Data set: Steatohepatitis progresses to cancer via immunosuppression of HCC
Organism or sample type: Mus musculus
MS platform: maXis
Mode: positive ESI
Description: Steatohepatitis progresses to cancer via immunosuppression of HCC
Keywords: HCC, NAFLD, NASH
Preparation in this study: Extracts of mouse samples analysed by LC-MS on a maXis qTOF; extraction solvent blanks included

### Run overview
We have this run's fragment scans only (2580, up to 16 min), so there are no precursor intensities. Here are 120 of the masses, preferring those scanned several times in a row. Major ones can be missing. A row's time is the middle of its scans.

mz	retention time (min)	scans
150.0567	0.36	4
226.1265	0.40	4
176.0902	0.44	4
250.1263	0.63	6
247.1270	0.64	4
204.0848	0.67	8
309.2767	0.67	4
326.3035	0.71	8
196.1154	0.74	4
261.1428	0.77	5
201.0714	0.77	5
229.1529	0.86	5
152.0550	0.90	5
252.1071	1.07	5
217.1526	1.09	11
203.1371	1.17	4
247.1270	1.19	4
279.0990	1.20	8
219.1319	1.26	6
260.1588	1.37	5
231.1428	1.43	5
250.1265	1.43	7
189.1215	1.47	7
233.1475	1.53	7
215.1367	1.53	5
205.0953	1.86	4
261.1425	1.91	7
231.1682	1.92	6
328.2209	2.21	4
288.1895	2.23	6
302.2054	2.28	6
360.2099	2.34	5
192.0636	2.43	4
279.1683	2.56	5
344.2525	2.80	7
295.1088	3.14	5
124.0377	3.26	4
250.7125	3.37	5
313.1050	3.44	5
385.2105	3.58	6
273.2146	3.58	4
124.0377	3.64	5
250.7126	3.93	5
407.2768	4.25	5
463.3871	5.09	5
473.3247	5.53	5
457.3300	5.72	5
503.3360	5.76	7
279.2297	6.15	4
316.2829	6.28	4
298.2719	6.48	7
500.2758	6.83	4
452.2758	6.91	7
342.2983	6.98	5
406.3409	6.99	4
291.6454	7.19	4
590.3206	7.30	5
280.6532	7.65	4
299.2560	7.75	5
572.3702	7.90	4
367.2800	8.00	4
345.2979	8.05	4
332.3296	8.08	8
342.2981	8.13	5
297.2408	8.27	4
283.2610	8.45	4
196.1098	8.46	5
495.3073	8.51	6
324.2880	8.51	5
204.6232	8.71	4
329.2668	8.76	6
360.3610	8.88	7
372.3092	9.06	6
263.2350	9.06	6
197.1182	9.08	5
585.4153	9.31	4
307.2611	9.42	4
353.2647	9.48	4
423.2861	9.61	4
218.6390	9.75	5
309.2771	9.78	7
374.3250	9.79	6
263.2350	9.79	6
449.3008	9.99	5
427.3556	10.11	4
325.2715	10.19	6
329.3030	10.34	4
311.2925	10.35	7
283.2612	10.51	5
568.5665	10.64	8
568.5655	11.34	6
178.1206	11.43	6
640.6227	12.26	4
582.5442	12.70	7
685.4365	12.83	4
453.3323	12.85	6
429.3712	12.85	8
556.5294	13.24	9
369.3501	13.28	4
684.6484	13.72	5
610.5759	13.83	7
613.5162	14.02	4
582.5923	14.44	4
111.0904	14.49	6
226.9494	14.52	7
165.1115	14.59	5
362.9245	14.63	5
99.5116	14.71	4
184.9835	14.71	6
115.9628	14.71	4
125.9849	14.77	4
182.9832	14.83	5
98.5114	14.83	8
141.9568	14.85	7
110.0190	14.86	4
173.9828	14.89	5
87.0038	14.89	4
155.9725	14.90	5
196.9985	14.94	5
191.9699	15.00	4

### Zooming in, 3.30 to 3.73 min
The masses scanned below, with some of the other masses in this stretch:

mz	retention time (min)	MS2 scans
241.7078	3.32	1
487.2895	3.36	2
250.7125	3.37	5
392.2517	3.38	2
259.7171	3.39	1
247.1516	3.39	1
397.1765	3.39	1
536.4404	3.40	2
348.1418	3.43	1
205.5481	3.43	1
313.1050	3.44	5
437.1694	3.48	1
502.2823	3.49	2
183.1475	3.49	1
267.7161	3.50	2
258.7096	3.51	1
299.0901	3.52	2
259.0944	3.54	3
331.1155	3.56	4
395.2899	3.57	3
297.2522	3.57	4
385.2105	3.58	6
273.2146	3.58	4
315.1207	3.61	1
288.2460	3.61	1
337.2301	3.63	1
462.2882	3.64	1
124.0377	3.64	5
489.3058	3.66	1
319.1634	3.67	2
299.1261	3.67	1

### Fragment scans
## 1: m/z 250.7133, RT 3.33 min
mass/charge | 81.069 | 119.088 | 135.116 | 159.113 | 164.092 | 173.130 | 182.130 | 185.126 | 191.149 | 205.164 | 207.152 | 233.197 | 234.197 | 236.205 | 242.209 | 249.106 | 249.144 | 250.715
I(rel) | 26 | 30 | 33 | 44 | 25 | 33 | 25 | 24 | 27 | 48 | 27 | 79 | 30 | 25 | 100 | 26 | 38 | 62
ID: Unknown.

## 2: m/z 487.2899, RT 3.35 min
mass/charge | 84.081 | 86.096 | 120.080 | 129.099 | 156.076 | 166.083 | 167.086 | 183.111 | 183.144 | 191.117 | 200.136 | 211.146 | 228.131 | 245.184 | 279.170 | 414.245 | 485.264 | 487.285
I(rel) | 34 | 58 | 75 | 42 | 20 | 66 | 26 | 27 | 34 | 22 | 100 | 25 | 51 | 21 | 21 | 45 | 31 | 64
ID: By mass alone: 120.080 C8H10N+, 86.096 C5H12N+, 84.081 C5H10N+. Possible markers: 120.080 (phenylalanine immonium), 86.096 (leucine or isoleucine immonium), 84.081 (lysine or pipecolate immonium).

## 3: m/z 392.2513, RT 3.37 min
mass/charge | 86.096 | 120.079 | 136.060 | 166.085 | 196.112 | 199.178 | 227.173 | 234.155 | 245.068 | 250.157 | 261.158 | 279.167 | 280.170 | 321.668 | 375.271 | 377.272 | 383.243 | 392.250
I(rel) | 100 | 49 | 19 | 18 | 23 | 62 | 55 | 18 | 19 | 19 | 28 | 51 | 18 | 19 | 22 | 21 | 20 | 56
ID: Ion formula probably C21H34N3O4+. Confidence 0.58.
Structure candidates for C21H33N3O4 [M+H]+, most likely first: 0.19 Leu-Leu-Phe, CC(C)CC(N)C(=O)NC(CC(C)C)C(=O)NC(Cc1ccccc1)C(=O)O | 0.06 Ile-Leu-Phe, CCC(C)C(N)C(=O)NC(CC(C)C)C(=O)NC(Cc1ccccc1)C(=O)O | 0.05 Ile-Ile-Phe, CCC(C)C(N)C(=O)NC(C(=O)NC(Cc1ccccc1)C(=O)O)C(C)CC | 0.05 Leu-Ile-Phe, CCC(C)C(NC(=O)C(N)CC(C)C)C(=O)NC(Cc1ccccc1)C(=O)O | 0.04 CCCCC(N)C(=O)NC(CC(C)C)C(=O)NC(Cc1ccccc1)C(=O)O | 0.61 other
Assigned peaks: 86.096 = C5H12N+ | 120.079 = C8H10N+ | 136.060 = C4H10NO4+ | 166.085 = C9H12NO2+ | 199.178 = C11H23N2O+ | 227.173 = C12H23N2O2+ | 250.157 = C18H20N+ | 261.158 = C15H21N2O2+ | 279.167 = C15H23N2O3+ | 392.250 = C21H34N3O4+ precursor

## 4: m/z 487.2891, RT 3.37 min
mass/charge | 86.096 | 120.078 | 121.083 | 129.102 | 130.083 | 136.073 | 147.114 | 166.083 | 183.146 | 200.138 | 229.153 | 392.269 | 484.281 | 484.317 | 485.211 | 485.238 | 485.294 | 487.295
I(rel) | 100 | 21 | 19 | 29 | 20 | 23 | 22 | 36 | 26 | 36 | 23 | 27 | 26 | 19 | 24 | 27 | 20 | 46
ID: By mass alone: 86.096 C5H12N+. Possible markers: 86.096 (leucine or isoleucine immonium).

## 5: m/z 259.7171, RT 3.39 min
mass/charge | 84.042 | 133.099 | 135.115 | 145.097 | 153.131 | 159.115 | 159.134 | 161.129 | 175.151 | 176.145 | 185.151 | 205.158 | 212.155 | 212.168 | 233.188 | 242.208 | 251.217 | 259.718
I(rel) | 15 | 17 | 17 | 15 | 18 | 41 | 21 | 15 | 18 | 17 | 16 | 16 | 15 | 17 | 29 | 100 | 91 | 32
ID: Not annotated.

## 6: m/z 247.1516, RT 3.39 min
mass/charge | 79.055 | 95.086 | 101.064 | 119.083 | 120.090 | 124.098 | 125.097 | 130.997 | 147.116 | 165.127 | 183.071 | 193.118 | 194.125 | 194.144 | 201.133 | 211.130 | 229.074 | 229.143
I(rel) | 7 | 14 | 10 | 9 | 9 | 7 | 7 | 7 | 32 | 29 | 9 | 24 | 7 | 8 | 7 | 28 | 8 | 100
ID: Ion formula probably C12H23O5+. A better scan would help confirm this. Confidence 0.80.
Assigned peaks: 79.055 = C6H7+ | 95.086 = C7H11+ | 119.083 = C9H11+ | 147.116 = C11H15+ | 165.127 = C11H17O+ | 211.130 = C12H19O3+ loss of 2 H2O | 229.143 = C12H21O4+ loss of H2O

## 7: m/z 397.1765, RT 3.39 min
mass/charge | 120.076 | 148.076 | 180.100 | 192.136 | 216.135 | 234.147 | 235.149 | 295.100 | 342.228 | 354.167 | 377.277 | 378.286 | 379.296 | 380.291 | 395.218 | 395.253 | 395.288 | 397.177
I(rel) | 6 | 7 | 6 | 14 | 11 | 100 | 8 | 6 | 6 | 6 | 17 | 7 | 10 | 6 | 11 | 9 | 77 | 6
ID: Ion formula probably C19H29N2O5S+. A better scan would help confirm this. Confidence 0.79.
Assigned peaks: 148.076 = C9H10NO+ | 180.100 = C10H14NO2+ | 192.136 = C12H18NO+ | 216.135 = C14H18NO+ | 234.147 = C14H20NO2+ | 397.177 = C19H29N2O5S+ precursor

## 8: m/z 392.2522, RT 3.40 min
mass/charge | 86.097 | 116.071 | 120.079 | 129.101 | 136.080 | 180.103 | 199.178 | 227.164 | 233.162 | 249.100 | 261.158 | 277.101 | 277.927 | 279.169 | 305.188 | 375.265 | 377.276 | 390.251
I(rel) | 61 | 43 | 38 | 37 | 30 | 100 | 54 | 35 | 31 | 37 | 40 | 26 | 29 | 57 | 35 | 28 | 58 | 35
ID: By mass alone: 116.071 C5H10NO2+.

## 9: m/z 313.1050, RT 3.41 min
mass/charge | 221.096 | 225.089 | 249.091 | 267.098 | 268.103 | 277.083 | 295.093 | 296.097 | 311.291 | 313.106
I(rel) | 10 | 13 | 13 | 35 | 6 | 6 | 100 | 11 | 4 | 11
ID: C18H17O5+; most likely C18H16O5 as [M+H]+. No structure assigned. Confidence 0.86.
Assigned peaks: 225.089 = C15H13O2+ loss of C3H4O3 | 249.091 = C17H13O2+ loss of CH2O2 + H2O | 267.098 = C17H15O3+ loss of CH2O2 | 277.083 = C18H13O3+ loss of 2 H2O | 295.093 = C18H15O4+ loss of H2O | 313.106 = C18H17O5+ precursor

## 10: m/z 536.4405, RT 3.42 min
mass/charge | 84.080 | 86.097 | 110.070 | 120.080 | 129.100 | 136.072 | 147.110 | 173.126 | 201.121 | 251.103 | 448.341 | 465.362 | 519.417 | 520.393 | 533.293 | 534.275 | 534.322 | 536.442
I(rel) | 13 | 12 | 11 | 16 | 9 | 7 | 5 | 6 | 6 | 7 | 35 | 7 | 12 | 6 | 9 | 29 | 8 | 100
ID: By mass alone: 147.110 C6H15N2O2+, 86.097 C5H12N+, 84.080 C5H10N+. Possible markers: 86.097 (leucine or isoleucine immonium), 84.080 (lysine or pipecolate immonium).

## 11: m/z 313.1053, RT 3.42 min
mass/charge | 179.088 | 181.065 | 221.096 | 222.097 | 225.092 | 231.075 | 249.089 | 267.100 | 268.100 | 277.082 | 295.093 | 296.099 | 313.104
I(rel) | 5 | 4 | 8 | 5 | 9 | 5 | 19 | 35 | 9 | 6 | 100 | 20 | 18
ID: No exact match. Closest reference: Hydrangenol, O=C1OC(c2ccc(O)cc2)Cc2cccc(O)c21 ([M+H]+ 257.0808), shifted by +56.0262 (+C3H4O). (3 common, 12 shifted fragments) Likely C18H16O5, observed as [M+H]+. The link is tentative.
Assigned peaks: 221.096 = C16H13O+ loss of C2H4O4 | 249.089 = C17H13O2+ loss of CH2O2 + H2O | 267.100 = C17H15O3+ loss of CH2O2 | 277.082 = C18H13O3+ loss of 2 H2O | 295.093 = C18H15O4+ loss of H2O | 313.104 = C18H17O5+ precursor

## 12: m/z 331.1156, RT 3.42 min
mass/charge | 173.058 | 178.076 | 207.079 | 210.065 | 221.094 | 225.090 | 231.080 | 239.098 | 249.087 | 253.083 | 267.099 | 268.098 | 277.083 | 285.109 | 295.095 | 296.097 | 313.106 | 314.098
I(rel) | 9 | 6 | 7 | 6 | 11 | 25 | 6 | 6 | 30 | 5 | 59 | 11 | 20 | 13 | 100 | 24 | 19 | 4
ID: C18H19O6+; most likely C18H18O6 as [M+H]+. No structure assigned. Confidence 0.88.
Structure candidates for C18H18O6 [M+H]+, most likely first: 0.25 O=C(O)CCc1ccc(O)c(-c2cc(CCC(=O)O)ccc2O)c1 | 0.08 O=C(O)CCc1ccc(Oc2cc(CCC(=O)O)ccc2O)cc1 | 0.67 other
Assigned peaks: 173.058 = C11H9O2+ | 207.079 = C15H11O+ | 221.094 = C16H13O+ | 225.090 = C15H13O2+ | 231.080 = C17H11O+ | 249.087 = C17H13O2+ | 253.083 = C16H13O3+ loss of C2H6O3 | 267.099 = C17H15O3+ loss of CH2O2 + H2O | 277.083 = C18H13O3+ loss of 3 H2O | 285.109 = C17H17O4+ loss of CH2O2 | 295.095 = C18H15O4+ loss of 2 H2O | 313.106 = C18H17O5+ loss of H2O

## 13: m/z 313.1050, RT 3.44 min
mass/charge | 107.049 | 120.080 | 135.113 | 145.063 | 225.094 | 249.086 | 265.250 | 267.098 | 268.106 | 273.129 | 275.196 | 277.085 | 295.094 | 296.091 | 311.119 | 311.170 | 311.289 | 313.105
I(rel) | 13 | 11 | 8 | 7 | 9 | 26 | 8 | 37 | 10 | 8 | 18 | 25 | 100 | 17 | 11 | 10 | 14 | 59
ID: Ranked ion formulas (unconfirmed): C10H21N2O7S+ 0.35. Losses from the precursor: H2O to 295.094, CH2O2 to 267.098. By mass alone: 120.080 C8H10N+.

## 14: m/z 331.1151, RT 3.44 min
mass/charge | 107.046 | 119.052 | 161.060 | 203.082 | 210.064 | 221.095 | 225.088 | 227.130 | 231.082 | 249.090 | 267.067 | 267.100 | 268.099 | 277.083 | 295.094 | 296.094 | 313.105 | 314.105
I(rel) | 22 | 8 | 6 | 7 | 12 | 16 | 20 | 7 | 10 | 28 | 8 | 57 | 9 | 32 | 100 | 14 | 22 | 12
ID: C18H19O6+; most likely C18H18O6 as [M+H]+. No structure assigned. Confidence 0.84.
Structure candidates for C18H18O6 [M+H]+, most likely first: 0.24 O=C(O)CCc1ccc(O)c(-c2cc(CCC(=O)O)ccc2O)c1 | 0.08 O=C(O)CCc1ccc(Oc2cc(CCC(=O)O)ccc2O)cc1 | 0.68 other
Assigned peaks: 161.060 = C10H9O2+ | 203.082 = C16H11+ | 221.095 = C16H13O+ | 225.088 = C15H13O2+ | 231.082 = C10H15O6+ | 249.090 = C17H13O2+ | 267.100 = C17H15O3+ loss of CH2O2 + H2O | 277.083 = C18H13O3+ loss of 3 H2O | 295.094 = C18H15O4+ loss of 2 H2O | 313.105 = C18H17O5+ loss of H2O

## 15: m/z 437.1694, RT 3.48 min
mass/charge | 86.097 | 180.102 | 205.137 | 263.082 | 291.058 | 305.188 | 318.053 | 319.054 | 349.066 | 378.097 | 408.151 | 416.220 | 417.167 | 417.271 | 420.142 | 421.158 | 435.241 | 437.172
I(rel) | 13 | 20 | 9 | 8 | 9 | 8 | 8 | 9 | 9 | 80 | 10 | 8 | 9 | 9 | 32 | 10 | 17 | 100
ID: Losses from the precursor: NH3 to 420.142, C3H9N to 378.097. By mass alone: 86.097 C5H12N+. Possible markers: 86.097 (leucine or isoleucine immonium).

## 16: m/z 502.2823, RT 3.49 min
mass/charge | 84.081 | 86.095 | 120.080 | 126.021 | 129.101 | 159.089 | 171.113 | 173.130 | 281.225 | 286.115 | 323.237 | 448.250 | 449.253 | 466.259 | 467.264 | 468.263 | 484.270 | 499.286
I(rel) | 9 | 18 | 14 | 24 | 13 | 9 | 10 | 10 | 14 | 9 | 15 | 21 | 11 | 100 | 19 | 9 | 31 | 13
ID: Ion formula probably C25H44NO7S+. A better scan would help confirm this. Confidence 0.89.
Assigned peaks: 84.081 = C5H10N+ | 86.095 = C5H12N+ | 120.080 = C8H10N+ | 126.021 = C2H8NO3S+ | 173.130 = C13H17+ | 281.225 = C18H33S+ | 448.250 = C25H38NO4S+ loss of 3 H2O | 449.253 = C22H41O7S+ loss of C3H3N | 466.259 = C25H40NO5S+ loss of 2 H2O | 484.270 = C25H42NO6S+ loss of H2O

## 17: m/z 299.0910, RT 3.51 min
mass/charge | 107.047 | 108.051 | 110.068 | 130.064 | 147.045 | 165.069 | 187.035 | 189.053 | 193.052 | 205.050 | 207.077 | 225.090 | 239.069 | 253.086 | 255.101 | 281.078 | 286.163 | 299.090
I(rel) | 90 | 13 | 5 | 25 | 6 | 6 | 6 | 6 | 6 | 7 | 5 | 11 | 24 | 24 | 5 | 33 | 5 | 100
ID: C17H15O5+; most likely C17H14O5 as [M+H]+. No structure assigned. Confidence 0.86.
Structure candidates for C17H14O5 [M+H]+, most likely first: 0.50 O=C1C=C(c2ccc(O)cc2O)C(Cc2ccc(O)cc2)O1 | 0.04 Eutypoid D, O=C1OCC(Cc2ccc(O)cc2)=C1c1cc(O)cc(O)c1 | 0.04 O=C(O)C=C1c2ccc(O)cc2OC1Cc1ccc(O)cc1 | 0.42 other
Assigned peaks: 107.047 = C7H7O+ | 165.069 = C13H9+ | 189.053 = C11H9O3+ | 207.077 = C15H11O+ loss of C2H4O4 | 225.090 = C15H13O2+ loss of C2H2O3 | 239.069 = C15H11O3+ loss of C2H4O2 | 253.086 = C16H13O3+ loss of CH2O2 | 255.101 = C16H15O3+ loss of CO2 | 281.078 = C17H13O4+ loss of H2O | 299.090 = C17H15O5+ precursor

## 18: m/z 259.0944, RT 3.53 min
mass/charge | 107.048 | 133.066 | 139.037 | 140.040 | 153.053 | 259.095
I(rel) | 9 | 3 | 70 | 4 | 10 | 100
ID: The ion is C15H15O4+. A better scan would help confirm this. Confidence 0.91.
Assigned peaks: 107.048 = C7H7O+ | 139.037 = C7H7O3+ | 153.053 = C8H9O3+ | 259.095 = C15H15O4+ precursor

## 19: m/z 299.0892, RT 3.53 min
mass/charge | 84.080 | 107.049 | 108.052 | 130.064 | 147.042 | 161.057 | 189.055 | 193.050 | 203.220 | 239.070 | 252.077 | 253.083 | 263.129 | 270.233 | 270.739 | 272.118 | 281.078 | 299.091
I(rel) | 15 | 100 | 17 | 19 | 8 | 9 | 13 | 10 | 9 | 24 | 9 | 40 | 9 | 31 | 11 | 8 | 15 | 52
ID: Losses from the precursor: H2O to 281.078, CH2O2 to 253.083. By mass alone: 84.080 C5H10N+.

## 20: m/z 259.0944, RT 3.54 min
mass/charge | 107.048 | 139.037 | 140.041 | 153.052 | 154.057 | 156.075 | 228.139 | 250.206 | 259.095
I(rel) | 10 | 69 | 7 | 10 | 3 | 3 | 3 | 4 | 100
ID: The ion is C15H15O4+. A better scan would help confirm this. Confidence 0.91.
Assigned peaks: 107.048 = C7H7O+ | 139.037 = C7H7O3+ | 259.095 = C15H15O4+ precursor

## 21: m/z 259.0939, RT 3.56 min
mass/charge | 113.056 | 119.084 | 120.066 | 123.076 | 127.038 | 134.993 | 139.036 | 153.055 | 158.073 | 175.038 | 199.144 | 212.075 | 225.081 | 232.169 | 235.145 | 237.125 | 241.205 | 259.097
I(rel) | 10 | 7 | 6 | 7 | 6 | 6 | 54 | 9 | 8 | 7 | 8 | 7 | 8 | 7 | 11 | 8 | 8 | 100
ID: Ion formula probably C15H15O4+. A better scan would help confirm this.

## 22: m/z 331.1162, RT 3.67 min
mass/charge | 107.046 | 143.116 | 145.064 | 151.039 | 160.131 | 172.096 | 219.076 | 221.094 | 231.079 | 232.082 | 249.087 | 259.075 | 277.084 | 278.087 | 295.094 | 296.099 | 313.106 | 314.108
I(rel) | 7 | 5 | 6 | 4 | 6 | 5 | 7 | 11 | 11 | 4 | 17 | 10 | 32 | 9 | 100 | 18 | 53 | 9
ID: Ion formula probably C18H19O6+. A better scan would help confirm this. Confidence 0.90.
Assigned peaks: 145.064 = C10H9O+ | 151.039 = C8H7O3+ | 221.094 = C16H13O+ | 231.079 = C17H11O+ | 249.087 = C17H13O2+ | 259.075 = C18H11O2+ | 277.084 = C18H13O3+ loss of 3 H2O | 295.094 = C18H15O4+ loss of 2 H2O | 313.106 = C18H17O5+ loss of H2O

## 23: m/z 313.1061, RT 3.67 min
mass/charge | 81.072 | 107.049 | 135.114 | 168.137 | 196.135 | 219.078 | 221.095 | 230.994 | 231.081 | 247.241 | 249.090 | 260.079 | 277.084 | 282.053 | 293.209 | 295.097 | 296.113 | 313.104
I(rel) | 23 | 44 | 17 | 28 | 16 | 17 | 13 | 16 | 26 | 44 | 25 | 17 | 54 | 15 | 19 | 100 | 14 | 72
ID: C18H17O5+; most likely C18H16O5 as [M+H]+. No structure assigned. Confidence 0.76.
Assigned peaks: 107.049 = C7H7O+ | 219.078 = C16H11O+ loss of C2H6O4 | 221.095 = C16H13O+ loss of C2H4O4 | 231.081 = C17H11O+ | 249.090 = C17H13O2+ loss of CH2O2 + H2O | 277.084 = C18H13O3+ loss of 2 H2O | 295.097 = C18H15O4+ loss of H2O | 313.104 = C18H17O5+ precursor

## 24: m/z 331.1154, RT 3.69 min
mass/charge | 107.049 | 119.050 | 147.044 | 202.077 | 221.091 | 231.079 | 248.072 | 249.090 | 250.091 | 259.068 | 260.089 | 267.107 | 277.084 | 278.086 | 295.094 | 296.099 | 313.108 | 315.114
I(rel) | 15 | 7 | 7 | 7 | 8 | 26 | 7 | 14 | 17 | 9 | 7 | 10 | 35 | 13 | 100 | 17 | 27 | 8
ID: C18H19O6+; most likely C18H18O6 as [M+H]+. No structure assigned. Confidence 0.81.
Assigned peaks: 107.049 = C7H7O+ | 147.044 = C9H7O2+ | 231.079 = C17H11O+ | 249.090 = C17H13O2+ | 277.084 = C18H13O3+ loss of 3 H2O | 295.094 = C18H15O4+ loss of 2 H2O

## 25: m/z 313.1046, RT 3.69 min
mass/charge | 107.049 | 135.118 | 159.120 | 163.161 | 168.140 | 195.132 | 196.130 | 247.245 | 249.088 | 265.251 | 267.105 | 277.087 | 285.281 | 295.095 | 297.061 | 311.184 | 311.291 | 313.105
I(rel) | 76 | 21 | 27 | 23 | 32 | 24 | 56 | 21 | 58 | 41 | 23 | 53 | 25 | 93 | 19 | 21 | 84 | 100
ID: Ion formula probably C18H17O5+. Some main peaks are unassigned, so the spectrum may be mixed.

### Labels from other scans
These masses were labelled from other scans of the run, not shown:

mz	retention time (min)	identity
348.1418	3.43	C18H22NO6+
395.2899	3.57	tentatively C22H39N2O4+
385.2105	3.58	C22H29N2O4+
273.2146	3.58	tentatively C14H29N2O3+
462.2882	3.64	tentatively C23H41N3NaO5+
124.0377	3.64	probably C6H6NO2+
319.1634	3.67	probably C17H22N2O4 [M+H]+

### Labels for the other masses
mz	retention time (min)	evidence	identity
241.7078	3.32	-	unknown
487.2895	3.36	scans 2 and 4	unknown
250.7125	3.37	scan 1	unknown
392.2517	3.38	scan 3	tentatively C21H34N3O4+
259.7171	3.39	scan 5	unknown
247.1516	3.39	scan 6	tentatively C12H23O5+
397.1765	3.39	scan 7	tentatively C19H29N2O5S+
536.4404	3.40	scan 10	unknown
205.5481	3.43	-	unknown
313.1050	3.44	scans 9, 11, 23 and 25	probably C18H16O5 [M+H]+
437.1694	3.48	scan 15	unknown
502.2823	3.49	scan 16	tentatively C25H44NO7S+
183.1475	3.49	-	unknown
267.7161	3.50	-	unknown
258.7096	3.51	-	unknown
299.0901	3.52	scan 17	probably C17H14O5 [M+H]+
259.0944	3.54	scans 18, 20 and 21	probably C15H15O4+
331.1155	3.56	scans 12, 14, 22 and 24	probably C18H18O6 [M+H]+
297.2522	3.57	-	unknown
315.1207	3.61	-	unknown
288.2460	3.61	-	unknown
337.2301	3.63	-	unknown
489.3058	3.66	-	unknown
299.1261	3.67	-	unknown